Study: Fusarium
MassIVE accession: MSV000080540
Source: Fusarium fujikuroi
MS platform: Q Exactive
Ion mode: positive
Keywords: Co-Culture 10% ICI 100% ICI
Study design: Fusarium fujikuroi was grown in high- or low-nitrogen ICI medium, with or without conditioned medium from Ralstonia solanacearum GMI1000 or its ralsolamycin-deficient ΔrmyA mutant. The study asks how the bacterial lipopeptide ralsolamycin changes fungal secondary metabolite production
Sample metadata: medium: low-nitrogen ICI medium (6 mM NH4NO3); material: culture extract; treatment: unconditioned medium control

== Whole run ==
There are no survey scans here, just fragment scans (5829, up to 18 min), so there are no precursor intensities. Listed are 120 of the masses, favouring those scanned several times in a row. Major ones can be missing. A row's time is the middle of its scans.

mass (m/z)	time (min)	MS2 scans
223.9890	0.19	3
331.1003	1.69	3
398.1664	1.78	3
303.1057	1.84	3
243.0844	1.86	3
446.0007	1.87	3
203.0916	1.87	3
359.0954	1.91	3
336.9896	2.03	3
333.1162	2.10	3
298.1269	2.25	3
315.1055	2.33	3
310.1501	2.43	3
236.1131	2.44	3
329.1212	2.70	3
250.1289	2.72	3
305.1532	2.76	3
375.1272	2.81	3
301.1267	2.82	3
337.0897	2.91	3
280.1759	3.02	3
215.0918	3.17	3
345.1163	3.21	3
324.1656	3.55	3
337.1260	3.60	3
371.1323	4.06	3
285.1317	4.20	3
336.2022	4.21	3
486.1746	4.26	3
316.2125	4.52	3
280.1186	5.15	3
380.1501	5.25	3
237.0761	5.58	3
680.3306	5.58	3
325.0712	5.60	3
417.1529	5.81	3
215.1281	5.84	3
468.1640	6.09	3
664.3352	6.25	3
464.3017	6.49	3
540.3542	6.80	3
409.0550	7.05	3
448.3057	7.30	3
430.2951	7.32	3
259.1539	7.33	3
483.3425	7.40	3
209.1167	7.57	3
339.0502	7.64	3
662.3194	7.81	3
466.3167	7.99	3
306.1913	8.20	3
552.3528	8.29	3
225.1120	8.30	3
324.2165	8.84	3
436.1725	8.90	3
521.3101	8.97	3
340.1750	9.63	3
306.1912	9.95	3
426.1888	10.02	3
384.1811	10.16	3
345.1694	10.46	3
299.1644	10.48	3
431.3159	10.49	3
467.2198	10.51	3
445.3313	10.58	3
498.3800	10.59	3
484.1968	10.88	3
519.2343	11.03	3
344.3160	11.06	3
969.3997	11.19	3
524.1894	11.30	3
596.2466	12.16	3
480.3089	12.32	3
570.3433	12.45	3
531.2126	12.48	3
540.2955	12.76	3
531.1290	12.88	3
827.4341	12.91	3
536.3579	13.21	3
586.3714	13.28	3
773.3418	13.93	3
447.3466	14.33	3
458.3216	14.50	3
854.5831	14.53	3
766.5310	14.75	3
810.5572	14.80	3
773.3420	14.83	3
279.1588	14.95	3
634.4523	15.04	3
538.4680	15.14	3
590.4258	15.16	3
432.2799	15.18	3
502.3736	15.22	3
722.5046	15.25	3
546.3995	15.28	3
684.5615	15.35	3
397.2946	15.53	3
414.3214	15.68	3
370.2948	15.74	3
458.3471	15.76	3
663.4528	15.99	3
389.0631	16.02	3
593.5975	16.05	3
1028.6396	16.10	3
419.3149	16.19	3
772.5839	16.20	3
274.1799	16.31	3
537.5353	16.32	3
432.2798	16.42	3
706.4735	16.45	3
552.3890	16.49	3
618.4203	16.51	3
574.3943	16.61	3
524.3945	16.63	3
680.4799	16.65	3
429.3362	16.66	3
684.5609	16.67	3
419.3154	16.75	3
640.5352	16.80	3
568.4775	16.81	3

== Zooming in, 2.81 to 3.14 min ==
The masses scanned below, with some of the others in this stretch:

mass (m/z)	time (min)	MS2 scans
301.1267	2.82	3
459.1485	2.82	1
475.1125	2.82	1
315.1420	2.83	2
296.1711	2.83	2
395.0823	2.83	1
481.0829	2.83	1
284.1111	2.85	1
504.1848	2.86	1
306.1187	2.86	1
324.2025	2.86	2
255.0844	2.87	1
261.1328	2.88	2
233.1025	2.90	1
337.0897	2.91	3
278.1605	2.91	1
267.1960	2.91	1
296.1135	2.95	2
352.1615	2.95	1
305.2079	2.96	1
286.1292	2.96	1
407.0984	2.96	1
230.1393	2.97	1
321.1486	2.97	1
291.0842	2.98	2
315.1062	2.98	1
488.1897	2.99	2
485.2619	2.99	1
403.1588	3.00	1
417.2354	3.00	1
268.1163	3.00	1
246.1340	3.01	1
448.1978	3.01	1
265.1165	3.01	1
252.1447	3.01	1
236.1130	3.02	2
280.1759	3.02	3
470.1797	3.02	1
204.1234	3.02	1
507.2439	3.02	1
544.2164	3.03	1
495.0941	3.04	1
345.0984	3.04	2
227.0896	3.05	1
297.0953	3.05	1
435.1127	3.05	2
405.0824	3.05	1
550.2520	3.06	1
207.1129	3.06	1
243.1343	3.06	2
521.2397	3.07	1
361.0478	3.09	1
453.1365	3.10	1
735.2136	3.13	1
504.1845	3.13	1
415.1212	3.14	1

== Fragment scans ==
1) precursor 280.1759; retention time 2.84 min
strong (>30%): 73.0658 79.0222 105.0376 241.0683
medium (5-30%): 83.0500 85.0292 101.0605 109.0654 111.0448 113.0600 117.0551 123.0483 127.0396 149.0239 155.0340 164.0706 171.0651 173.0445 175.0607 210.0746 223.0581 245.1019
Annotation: Fragments with one fitting formula: 117.0551 C5H9O3+, 101.0605 C5H9O2+. Formula: undetermined. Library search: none.

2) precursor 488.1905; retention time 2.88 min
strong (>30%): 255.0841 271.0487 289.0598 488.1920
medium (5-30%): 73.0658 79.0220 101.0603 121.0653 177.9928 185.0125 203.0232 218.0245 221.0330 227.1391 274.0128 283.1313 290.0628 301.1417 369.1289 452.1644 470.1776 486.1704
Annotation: Fragments with one fitting formula: 121.0653 C8H9O+, 101.0603 C5H9O2+, 73.0658 C4H9O+. Formula: undetermined. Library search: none.

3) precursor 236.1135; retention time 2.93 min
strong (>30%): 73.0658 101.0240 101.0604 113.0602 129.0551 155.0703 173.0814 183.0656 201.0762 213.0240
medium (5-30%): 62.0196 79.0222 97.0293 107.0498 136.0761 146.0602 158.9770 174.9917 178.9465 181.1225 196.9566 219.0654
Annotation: Tentative composition C9H18NO6+.
Peak assignments:
73.0658: C4H9O+ (loss of C5H9NO5)
97.0293: C5H5O2+
101.0240: C4H5O3+ (loss of C5H13NO3)
101.0604: C5H9O2+ (loss of C4H9NO4)
107.0498: C7H7O+
113.0602: C6H9O2+ (loss of C3H9NO4)
129.0551: C6H9O3+ (loss of C3H9NO3)
155.0703: C8H11O3+
173.0814: C8H13O4+ (loss of CH5NO2)
183.0656: C9H11O4+ (loss of 2 H2O + NH3)
201.0762: C9H13O5+ (loss of H2O + NH3)

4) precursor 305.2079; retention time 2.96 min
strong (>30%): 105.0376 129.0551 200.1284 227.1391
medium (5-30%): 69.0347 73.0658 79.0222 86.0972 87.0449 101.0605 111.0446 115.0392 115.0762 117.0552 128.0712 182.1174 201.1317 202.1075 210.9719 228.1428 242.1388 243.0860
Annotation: Fragments with one fitting formula: 129.0551 C6H9O3+, 128.0712 C6H10NO2+, 117.0552 C5H9O3+, 115.0762 C6H11O2+, 115.0392 C5H7O3+, 111.0446 C6H7O2+, 101.0605 C5H9O2+, 87.0449 C4H7O2+, 86.0972 C5H12N+, 73.0658 C4H9O+. Commonly read as 86.0972 (leucine or isoleucine immonium), though other structures fit. Formula: undetermined. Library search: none.

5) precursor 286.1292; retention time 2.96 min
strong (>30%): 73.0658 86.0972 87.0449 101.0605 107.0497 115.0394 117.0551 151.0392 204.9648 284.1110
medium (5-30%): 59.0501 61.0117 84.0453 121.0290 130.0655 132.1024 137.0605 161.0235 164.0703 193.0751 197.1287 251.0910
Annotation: Tentative composition C13H20NO6+. The call may need more than this one scan.
Peak assignments:
59.0501: C3H7O+
73.0658: C4H9O+
84.0453: C4H6NO+
86.0972: C5H12N+
87.0449: C4H7O2+ (loss of C9H13NO4)
101.0605: C5H9O2+ (loss of C8H11NO4)
107.0497: C7H7O+ (loss of C6H13NO5)
115.0394: C5H7O3+ (loss of C8H13NO3)
117.0551: C5H9O3+ (loss of C8H11NO3)
121.0290: C7H5O2+ (loss of C6H15NO4)
130.0655: C9H8N+
132.1024: C6H14NO2+ (loss of C7H6O4)
137.0605: C8H9O2+ (loss of C5H11NO4)
151.0392: C8H7O3+ (loss of C5H13NO3)
164.0703: C9H10NO2+ (loss of C4H10O4)
251.0910: C13H15O5+ (loss of H2O + NH3)
Structure candidates for C13H19NO6 [M+H]+, most likely first:
NCc1ccccc1OC1OC(CO)C(O)C(O)C1O (0.14)
not listed (0.86)

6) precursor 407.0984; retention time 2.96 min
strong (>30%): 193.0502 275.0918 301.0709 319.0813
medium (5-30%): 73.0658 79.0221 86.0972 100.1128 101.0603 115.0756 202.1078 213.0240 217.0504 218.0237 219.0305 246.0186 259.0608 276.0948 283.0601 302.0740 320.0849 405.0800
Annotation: Fragments with one fitting formula: 101.0603 C5H9O2+, 100.1128 C6H14N+, 86.0972 C5H12N+, 73.0658 C4H9O+. Formula: undetermined. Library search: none.

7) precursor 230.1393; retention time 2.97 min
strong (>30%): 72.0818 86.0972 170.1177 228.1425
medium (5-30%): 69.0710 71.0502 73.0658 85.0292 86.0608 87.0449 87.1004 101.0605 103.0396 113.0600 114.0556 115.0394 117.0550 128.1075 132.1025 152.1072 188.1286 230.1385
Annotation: Ion C11H20NO4+, likely [M+H]+ of C11H19NO4; structure open. This scan alone may not settle the call.
Peak assignments:
69.0710: C5H9+ (loss of C6H11NO4)
71.0502: C4H7O+ (loss of C7H13NO3)
72.0818: C4H10N+ (loss of C7H10O4)
73.0658: C4H9O+ (loss of C7H11NO3)
85.0292: C4H5O2+ (loss of C7H15NO2)
86.0608: C4H8NO+ (loss of C7H12O3)
86.0972: C5H12N+ (loss of C6H8O4)
87.0449: C4H7O2+ (loss of C7H13NO2)
101.0605: C5H9O2+ (loss of C6H11NO2)
103.0396: C4H7O3+ (loss of C7H13NO)
113.0600: C6H9O2+ (loss of C5H11NO2)
114.0556: C5H8NO2+ (loss of C6H12O2)
115.0394: C5H7O3+ (loss of C6H13NO)
117.0550: C5H9O3+ (loss of C6H11NO)
128.1075: C7H14NO+ (loss of C4H6O3)
132.1025: C6H14NO2+ (loss of C5H6O2)
152.1072: C9H14NO+ (loss of C2H6O3)
170.1177: C9H16NO2+ (loss of C2H4O2)
188.1286: C9H18NO3+ (loss of C2H2O)
230.1385: C11H20NO4+ precursor

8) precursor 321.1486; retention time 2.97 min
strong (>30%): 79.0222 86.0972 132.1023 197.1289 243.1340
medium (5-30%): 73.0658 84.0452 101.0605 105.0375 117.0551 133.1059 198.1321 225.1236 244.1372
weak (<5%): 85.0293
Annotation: Fragments with one fitting formula: 132.1023 C6H14NO2+, 117.0551 C5H9O3+, 101.0605 C5H9O2+, 86.0972 C5H12N+, 84.0452 C4H6NO+. Commonly read as 86.0972 (leucine or isoleucine immonium), 84.0452 (glutamate or glutamine fragment), though other structures fit. Formula: undetermined. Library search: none.

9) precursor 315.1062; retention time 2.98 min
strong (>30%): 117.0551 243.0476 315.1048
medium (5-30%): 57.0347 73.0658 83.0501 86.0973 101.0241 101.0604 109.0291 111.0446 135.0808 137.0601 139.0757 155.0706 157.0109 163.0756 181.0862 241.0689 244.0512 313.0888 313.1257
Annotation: Mass differences fit C6H8O6 to 139.0757. Fragments with one fitting formula: 135.0808 C9H11O+, 117.0551 C5H9O3+, 111.0446 C6H7O2+, 109.0291 C6H5O2+, 101.0604 C5H9O2+, 101.0241 C4H5O3+, 86.0973 C5H12N+, 83.0501 C5H7O+, 73.0658 C4H9O+. Commonly read as 86.0973 (leucine or isoleucine immonium), though other structures fit. Formula: undetermined. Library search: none.

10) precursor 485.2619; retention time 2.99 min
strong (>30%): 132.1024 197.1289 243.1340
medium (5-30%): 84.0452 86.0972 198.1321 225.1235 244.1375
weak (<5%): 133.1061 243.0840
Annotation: Tentative composition C22H37N4O8+. Class: Carboxylic acids and derivatives.
Peak assignments:
84.0452: C4H6NO+
86.0972: C5H12N+
132.1024: C6H14NO2+
197.1289: C10H17N2O2+
225.1235: C11H17N2O3+
243.0840: C6H15N2O8+
243.1340: C11H19N2O4+

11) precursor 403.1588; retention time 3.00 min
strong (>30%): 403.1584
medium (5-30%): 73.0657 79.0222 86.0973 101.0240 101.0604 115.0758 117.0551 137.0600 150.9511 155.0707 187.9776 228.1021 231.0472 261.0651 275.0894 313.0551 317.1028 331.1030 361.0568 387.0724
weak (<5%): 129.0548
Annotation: Fragments with one fitting formula: 155.0707 C8H11O3+, 117.0551 C5H9O3+, 115.0758 C6H11O2+, 101.0604 C5H9O2+, 101.0240 C4H5O3+, 86.0973 C5H12N+, 73.0657 C4H9O+. Commonly read as 86.0973 (leucine or isoleucine immonium), though other structures fit. Formula: undetermined. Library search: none.

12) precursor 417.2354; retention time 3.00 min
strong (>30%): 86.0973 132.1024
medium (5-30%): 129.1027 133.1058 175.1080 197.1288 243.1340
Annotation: Fragments with one fitting formula: 132.1024 C6H14NO2+, 129.1027 C6H13N2O+, 86.0973 C5H12N+. Commonly read as 86.0973 (leucine or isoleucine immonium), though other structures fit. Candidate ion formulas, none certain: C21H34N2NaO5+, score 0.08. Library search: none.

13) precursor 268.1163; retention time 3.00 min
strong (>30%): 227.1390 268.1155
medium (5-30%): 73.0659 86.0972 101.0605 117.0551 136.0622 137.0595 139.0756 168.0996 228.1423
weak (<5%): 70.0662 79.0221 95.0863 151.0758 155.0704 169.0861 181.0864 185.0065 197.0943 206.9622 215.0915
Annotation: Fragments with one fitting formula: 136.0622 C5H6N5+, 117.0551 C5H9O3+, 101.0605 C5H9O2+, 95.0863 C7H11+, 86.0972 C5H12N+. Commonly read as 136.0622 (protonated adenine), 86.0972 (leucine or isoleucine immonium), though other structures fit. Formula: undetermined. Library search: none.

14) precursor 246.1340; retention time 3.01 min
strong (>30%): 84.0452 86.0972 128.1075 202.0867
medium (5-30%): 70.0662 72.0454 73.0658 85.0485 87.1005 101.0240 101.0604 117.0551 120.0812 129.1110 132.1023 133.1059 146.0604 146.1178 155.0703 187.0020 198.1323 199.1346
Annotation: Tentative composition C11H20NO5+. This scan alone may not settle the call.
Peak assignments:
70.0662: C4H8N+ (loss of C7H12O5)
72.0454: C3H6NO+ (loss of C8H14O4)
73.0658: C4H9O+ (loss of C7H11NO4)
84.0452: C4H6NO+ (loss of C7H14O4)
86.0972: C5H12N+ (loss of C6H8O5)
101.0240: C4H5O3+ (loss of C7H15NO2)
101.0604: C5H9O2+ (loss of C6H11NO3)
117.0551: C5H9O3+ (loss of C6H11NO2)
120.0812: C8H10N+
128.1075: C7H14NO+ (loss of C4H6O4)
132.1023: C6H14NO2+ (loss of C5H6O3)
146.0604: C9H8NO+
146.1178: C7H16NO2+ (loss of C4H4O3)
155.0703: C8H11O3+ (loss of C3H9NO2)

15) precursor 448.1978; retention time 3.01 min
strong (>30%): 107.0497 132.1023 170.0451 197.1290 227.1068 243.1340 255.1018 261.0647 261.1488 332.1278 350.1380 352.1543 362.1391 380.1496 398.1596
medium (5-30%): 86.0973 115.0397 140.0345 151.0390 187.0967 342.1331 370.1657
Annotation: Fragments with one fitting formula: 140.0345 C6H6NO3+, 132.1023 C6H14NO2+, 115.0397 C5H7O3+, 107.0497 C7H7O+, 86.0973 C5H12N+. Commonly read as 86.0973 (leucine or isoleucine immonium), though other structures fit. Formula: undetermined. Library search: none.

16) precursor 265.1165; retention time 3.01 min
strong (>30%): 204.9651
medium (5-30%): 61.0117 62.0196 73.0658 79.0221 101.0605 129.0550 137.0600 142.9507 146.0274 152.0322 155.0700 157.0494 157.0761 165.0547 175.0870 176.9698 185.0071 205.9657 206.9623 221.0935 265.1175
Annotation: Fragments with one fitting formula: 157.0761 C10H9N2+, 129.0550 C6H9O3+, 101.0605 C5H9O2+. Formula: undetermined. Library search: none.

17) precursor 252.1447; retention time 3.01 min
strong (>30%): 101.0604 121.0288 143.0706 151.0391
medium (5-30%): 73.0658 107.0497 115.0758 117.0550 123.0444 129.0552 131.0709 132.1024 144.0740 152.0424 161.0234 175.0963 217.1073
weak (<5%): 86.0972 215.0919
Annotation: Ion C10H22NO6+, likely [M+NH4]+ of C10H18O6; structure open. This scan alone may not settle the call.
Peak assignments:
73.0658: C4H9O+ (loss of C6H13NO5)
101.0604: C5H9O2+ (loss of C5H13NO4)
107.0497: C7H7O+
115.0758: C6H11O2+ (loss of C4H11NO4)
117.0550: C5H9O3+ (loss of C5H13NO3)
121.0288: C7H5O2+
123.0444: C7H7O2+
129.0552: C6H9O3+
131.0709: C6H11O3+ (loss of C4H11NO3)
143.0706: C7H11O3+
175.0963: C8H15O4+ (loss of C2H7NO2)
217.1073: C10H17O5+ (loss of H2O + NH3)
Structure candidates for C10H18O6 [M+NH4]+, most likely first:
7-(2,3-dihydroxypropoxy)-7-oxoheptanoic acid, O=C(O)CCCCCC(=O)OCC(O)CO (in silico) (0.09)
O=C(O)CCCCCC(=O)OC(CO)CO (in silico) (0.03)
not listed (0.88)

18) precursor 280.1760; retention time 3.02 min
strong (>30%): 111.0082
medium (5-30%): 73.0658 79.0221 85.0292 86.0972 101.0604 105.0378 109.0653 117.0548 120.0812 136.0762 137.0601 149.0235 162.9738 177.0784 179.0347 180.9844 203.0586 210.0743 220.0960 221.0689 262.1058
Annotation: Tentative composition C12H26NO6+. This scan alone may not settle the call.
Peak assignments:
73.0658: C4H9O+
85.0292: C4H5O2+
101.0604: C5H9O2+ (loss of C7H17NO4)
109.0653: C7H9O+
111.0082: C5H3O3+
117.0548: C5H9O3+ (loss of C7H17NO3)
137.0601: C8H9O2+

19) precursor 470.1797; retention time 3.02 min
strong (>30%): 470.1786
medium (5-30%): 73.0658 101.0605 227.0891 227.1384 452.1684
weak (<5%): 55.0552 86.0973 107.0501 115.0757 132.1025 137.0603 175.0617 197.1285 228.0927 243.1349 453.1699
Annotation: Tentative composition C23H29NNaO8+. Another ion of the same compound would help confirm this.
Peak assignments:
55.0552: C4H7+
73.0658: C4H9O+
86.0973: C5H12N+
101.0605: C5H9O2+
107.0501: C7H7O+
115.0757: C6H11O2+
132.1025: C6H14NO2+
137.0603: C8H9O2+
227.0891: C9H16NaO5+
452.1684: C23H27NNaO7+ (loss of H2O)
470.1786: C23H29NNaO8+ precursor

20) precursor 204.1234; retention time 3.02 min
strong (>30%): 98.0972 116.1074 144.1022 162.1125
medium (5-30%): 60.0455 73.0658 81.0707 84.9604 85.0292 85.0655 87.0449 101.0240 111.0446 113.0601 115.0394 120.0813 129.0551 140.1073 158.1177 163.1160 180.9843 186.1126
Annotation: Ion formula C9H18NO4+; adduct and structure open. Class: Carboxylic acids and derivatives.
Peak assignments:
60.0455: C2H6NO+ (loss of C7H12O3)
73.0658: C4H9O+ (loss of C5H9NO3)
81.0707: C6H9+ (loss of C3H9NO4)
85.0292: C4H5O2+ (loss of C5H13NO2)
85.0655: C5H9O+ (loss of C4H9NO3)
87.0449: C4H7O2+ (loss of C5H11NO2)
98.0972: C6H12N+ (loss of C3H6O4)
101.0240: C4H5O3+ (loss of C5H13NO)
111.0446: C6H7O2+
113.0601: C6H9O2+ (loss of C3H9NO2)
115.0394: C5H7O3+ (loss of C4H11NO)
116.1074: C6H14NO+ (loss of C3H4O3)
120.0813: C8H10N+
129.0551: C6H9O3+ (loss of C3H9NO)
140.1073: C8H14NO+ (loss of CH2O2 + H2O)
144.1022: C7H14NO2+ (loss of C2H4O2)
158.1177: C8H16NO2+ (loss of CH2O2)
162.1125: C7H16NO3+ (loss of C2H2O)
186.1126: C9H16NO3+ (loss of H2O)

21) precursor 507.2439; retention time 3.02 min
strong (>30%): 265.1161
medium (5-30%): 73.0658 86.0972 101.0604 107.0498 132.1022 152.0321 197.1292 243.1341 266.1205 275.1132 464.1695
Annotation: Tentative composition C22H36N4NaO8+. Another ion of the same compound would help confirm this.
Peak assignments:
73.0658: C4H9O+
86.0972: C5H12N+
101.0604: C5H9O2+
107.0498: C7H7O+
132.1022: C6H14NO2+
152.0321: C5H7NNaO3+
197.1292: C10H17N2O2+
243.1341: C11H19N2O4+

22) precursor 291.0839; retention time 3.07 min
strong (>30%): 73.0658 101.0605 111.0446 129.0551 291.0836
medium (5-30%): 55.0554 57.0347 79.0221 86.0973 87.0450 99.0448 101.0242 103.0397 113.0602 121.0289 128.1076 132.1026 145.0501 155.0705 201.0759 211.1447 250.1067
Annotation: Fragments with one fitting formula: 132.1026 C6H14NO2+, 129.0551 C6H9O3+, 128.1076 C7H14NO+, 113.0602 C6H9O2+, 111.0446 C6H7O2+, 103.0397 C4H7O3+, 101.0605 C5H9O2+, 101.0242 C4H5O3+, 99.0448 C5H7O2+, 87.0450 C4H7O2+, 86.0973 C5H12N+, 73.0658 C4H9O+. Commonly read as 86.0973 (leucine or isoleucine immonium), though other structures fit. Formula: undetermined. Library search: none.

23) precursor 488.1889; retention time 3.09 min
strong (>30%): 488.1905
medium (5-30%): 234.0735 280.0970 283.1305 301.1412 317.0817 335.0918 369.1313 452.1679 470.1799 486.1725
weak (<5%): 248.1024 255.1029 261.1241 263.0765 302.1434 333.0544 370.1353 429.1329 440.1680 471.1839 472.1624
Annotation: Ion C23H31NNaO9+, likely [M+Na]+ of C23H31NO9; structure open.
Peak assignments:
234.0735: C10H13NNaO4+
248.1024: C12H17NaO4+•
255.1029: C16H15O3+
263.0765: C10H15O8+
283.1305: C16H20NaO3+
301.1412: C16H22NaO4+ (loss of C7H9NO5)
317.0817: C20H13O4+
335.0918: C20H15O5+
369.1313: C19H22NaO6+ (loss of C4H9NO3)
440.1680: C22H27NNaO7+ (loss of CH4O2)
470.1799: C23H29NNaO8+ (loss of H2O)
488.1905: C23H31NNaO9+ precursor

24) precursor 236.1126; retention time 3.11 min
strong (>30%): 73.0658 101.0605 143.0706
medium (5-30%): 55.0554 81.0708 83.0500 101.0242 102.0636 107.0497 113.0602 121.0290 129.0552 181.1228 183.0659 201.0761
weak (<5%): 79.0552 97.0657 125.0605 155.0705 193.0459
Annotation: Ion C9H18NO6+, likely [M+NH4]+ of C9H14O6; structure open.
Peak assignments:
55.0554: C4H7+ (loss of C5H11NO6)
73.0658: C4H9O+ (loss of C5H9NO5)
79.0552: C6H7+
81.0708: C6H9+ (loss of C3H9NO6)
83.0500: C5H7O+ (loss of C4H11NO5)
97.0657: C6H9O+ (loss of C3H9NO5)
101.0242: C4H5O3+ (loss of C5H13NO3)
101.0605: C5H9O2+ (loss of C4H9NO4)
107.0497: C7H7O+
113.0602: C6H9O2+ (loss of C3H9NO4)
121.0290: C7H5O2+
125.0605: C7H9O2+
129.0552: C6H9O3+ (loss of C3H9NO3)
143.0706: C7H11O3+ (loss of C2H7NO3)
155.0705: C8H11O3+
183.0659: C9H11O4+ (loss of 2 H2O + NH3)
201.0761: C9H13O5+ (loss of H2O + NH3)

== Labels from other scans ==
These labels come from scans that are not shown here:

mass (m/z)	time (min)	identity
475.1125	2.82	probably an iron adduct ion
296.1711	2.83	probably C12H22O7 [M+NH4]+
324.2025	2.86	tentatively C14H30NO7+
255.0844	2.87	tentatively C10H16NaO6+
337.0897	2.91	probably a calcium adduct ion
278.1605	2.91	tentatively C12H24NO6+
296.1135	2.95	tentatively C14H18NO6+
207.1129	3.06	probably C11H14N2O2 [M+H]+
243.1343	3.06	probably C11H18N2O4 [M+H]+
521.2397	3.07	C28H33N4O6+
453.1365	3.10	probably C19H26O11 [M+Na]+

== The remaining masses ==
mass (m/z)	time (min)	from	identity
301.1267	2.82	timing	probably [M+Na]+ of the molecule that gives 296.1711 (C12H22O7)
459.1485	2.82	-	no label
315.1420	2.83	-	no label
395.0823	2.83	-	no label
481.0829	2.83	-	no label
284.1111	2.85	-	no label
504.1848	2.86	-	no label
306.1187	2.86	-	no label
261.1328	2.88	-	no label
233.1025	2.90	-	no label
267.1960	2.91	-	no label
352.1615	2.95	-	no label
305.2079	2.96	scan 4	no label
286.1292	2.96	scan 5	tentatively C13H20NO6+
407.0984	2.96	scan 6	no label
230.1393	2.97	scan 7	probably C11H19NO4 [M+H]+
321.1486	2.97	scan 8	no label
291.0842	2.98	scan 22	no label
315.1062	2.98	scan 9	no label
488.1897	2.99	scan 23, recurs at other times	probably C23H31NO9 [M+Na]+ (perhaps background, or a peak's tail)
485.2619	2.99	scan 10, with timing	probably [2M+H]+ of the molecule that gives 243.1343 (C11H18N2O4)
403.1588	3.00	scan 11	no label
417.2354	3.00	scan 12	no label
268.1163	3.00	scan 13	no label
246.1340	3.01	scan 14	tentatively C11H20NO5+
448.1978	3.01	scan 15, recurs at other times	no label (perhaps background, or a peak's tail)
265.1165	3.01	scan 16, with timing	probably [M+Na]+ of the molecule that gives 243.1343 (C11H18N2O4)
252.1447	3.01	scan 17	probably C10H18O6 [M+NH4]+
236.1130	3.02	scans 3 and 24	probably C9H14O6 [M+NH4]+
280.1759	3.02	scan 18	tentatively C12H26NO6+
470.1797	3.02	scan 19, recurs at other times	tentatively C23H29NNaO8+ (perhaps background, or a peak's tail)
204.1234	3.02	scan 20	C9H18NO4+
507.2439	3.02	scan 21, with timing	probably [2M+Na]+ of the molecule that gives 243.1343 (C11H18N2O4)
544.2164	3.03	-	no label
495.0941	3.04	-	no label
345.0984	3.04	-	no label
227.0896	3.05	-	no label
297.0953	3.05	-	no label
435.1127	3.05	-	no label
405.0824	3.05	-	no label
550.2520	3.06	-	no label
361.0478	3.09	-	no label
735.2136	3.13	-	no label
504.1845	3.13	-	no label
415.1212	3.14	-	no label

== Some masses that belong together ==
- At 2.83 min, 2 masses probably come from one molecule, C12H22O7: 296.1711 [M+NH4]+ and 301.1267 [M+Na]+.
- At 3.06 min, 4 masses probably come from one molecule, C11H18N2O4: 243.1343 [M+H]+, 265.1165 [M+Na]+, 485.2619 [2M+H]+ and 507.2439 [2M+Na]+.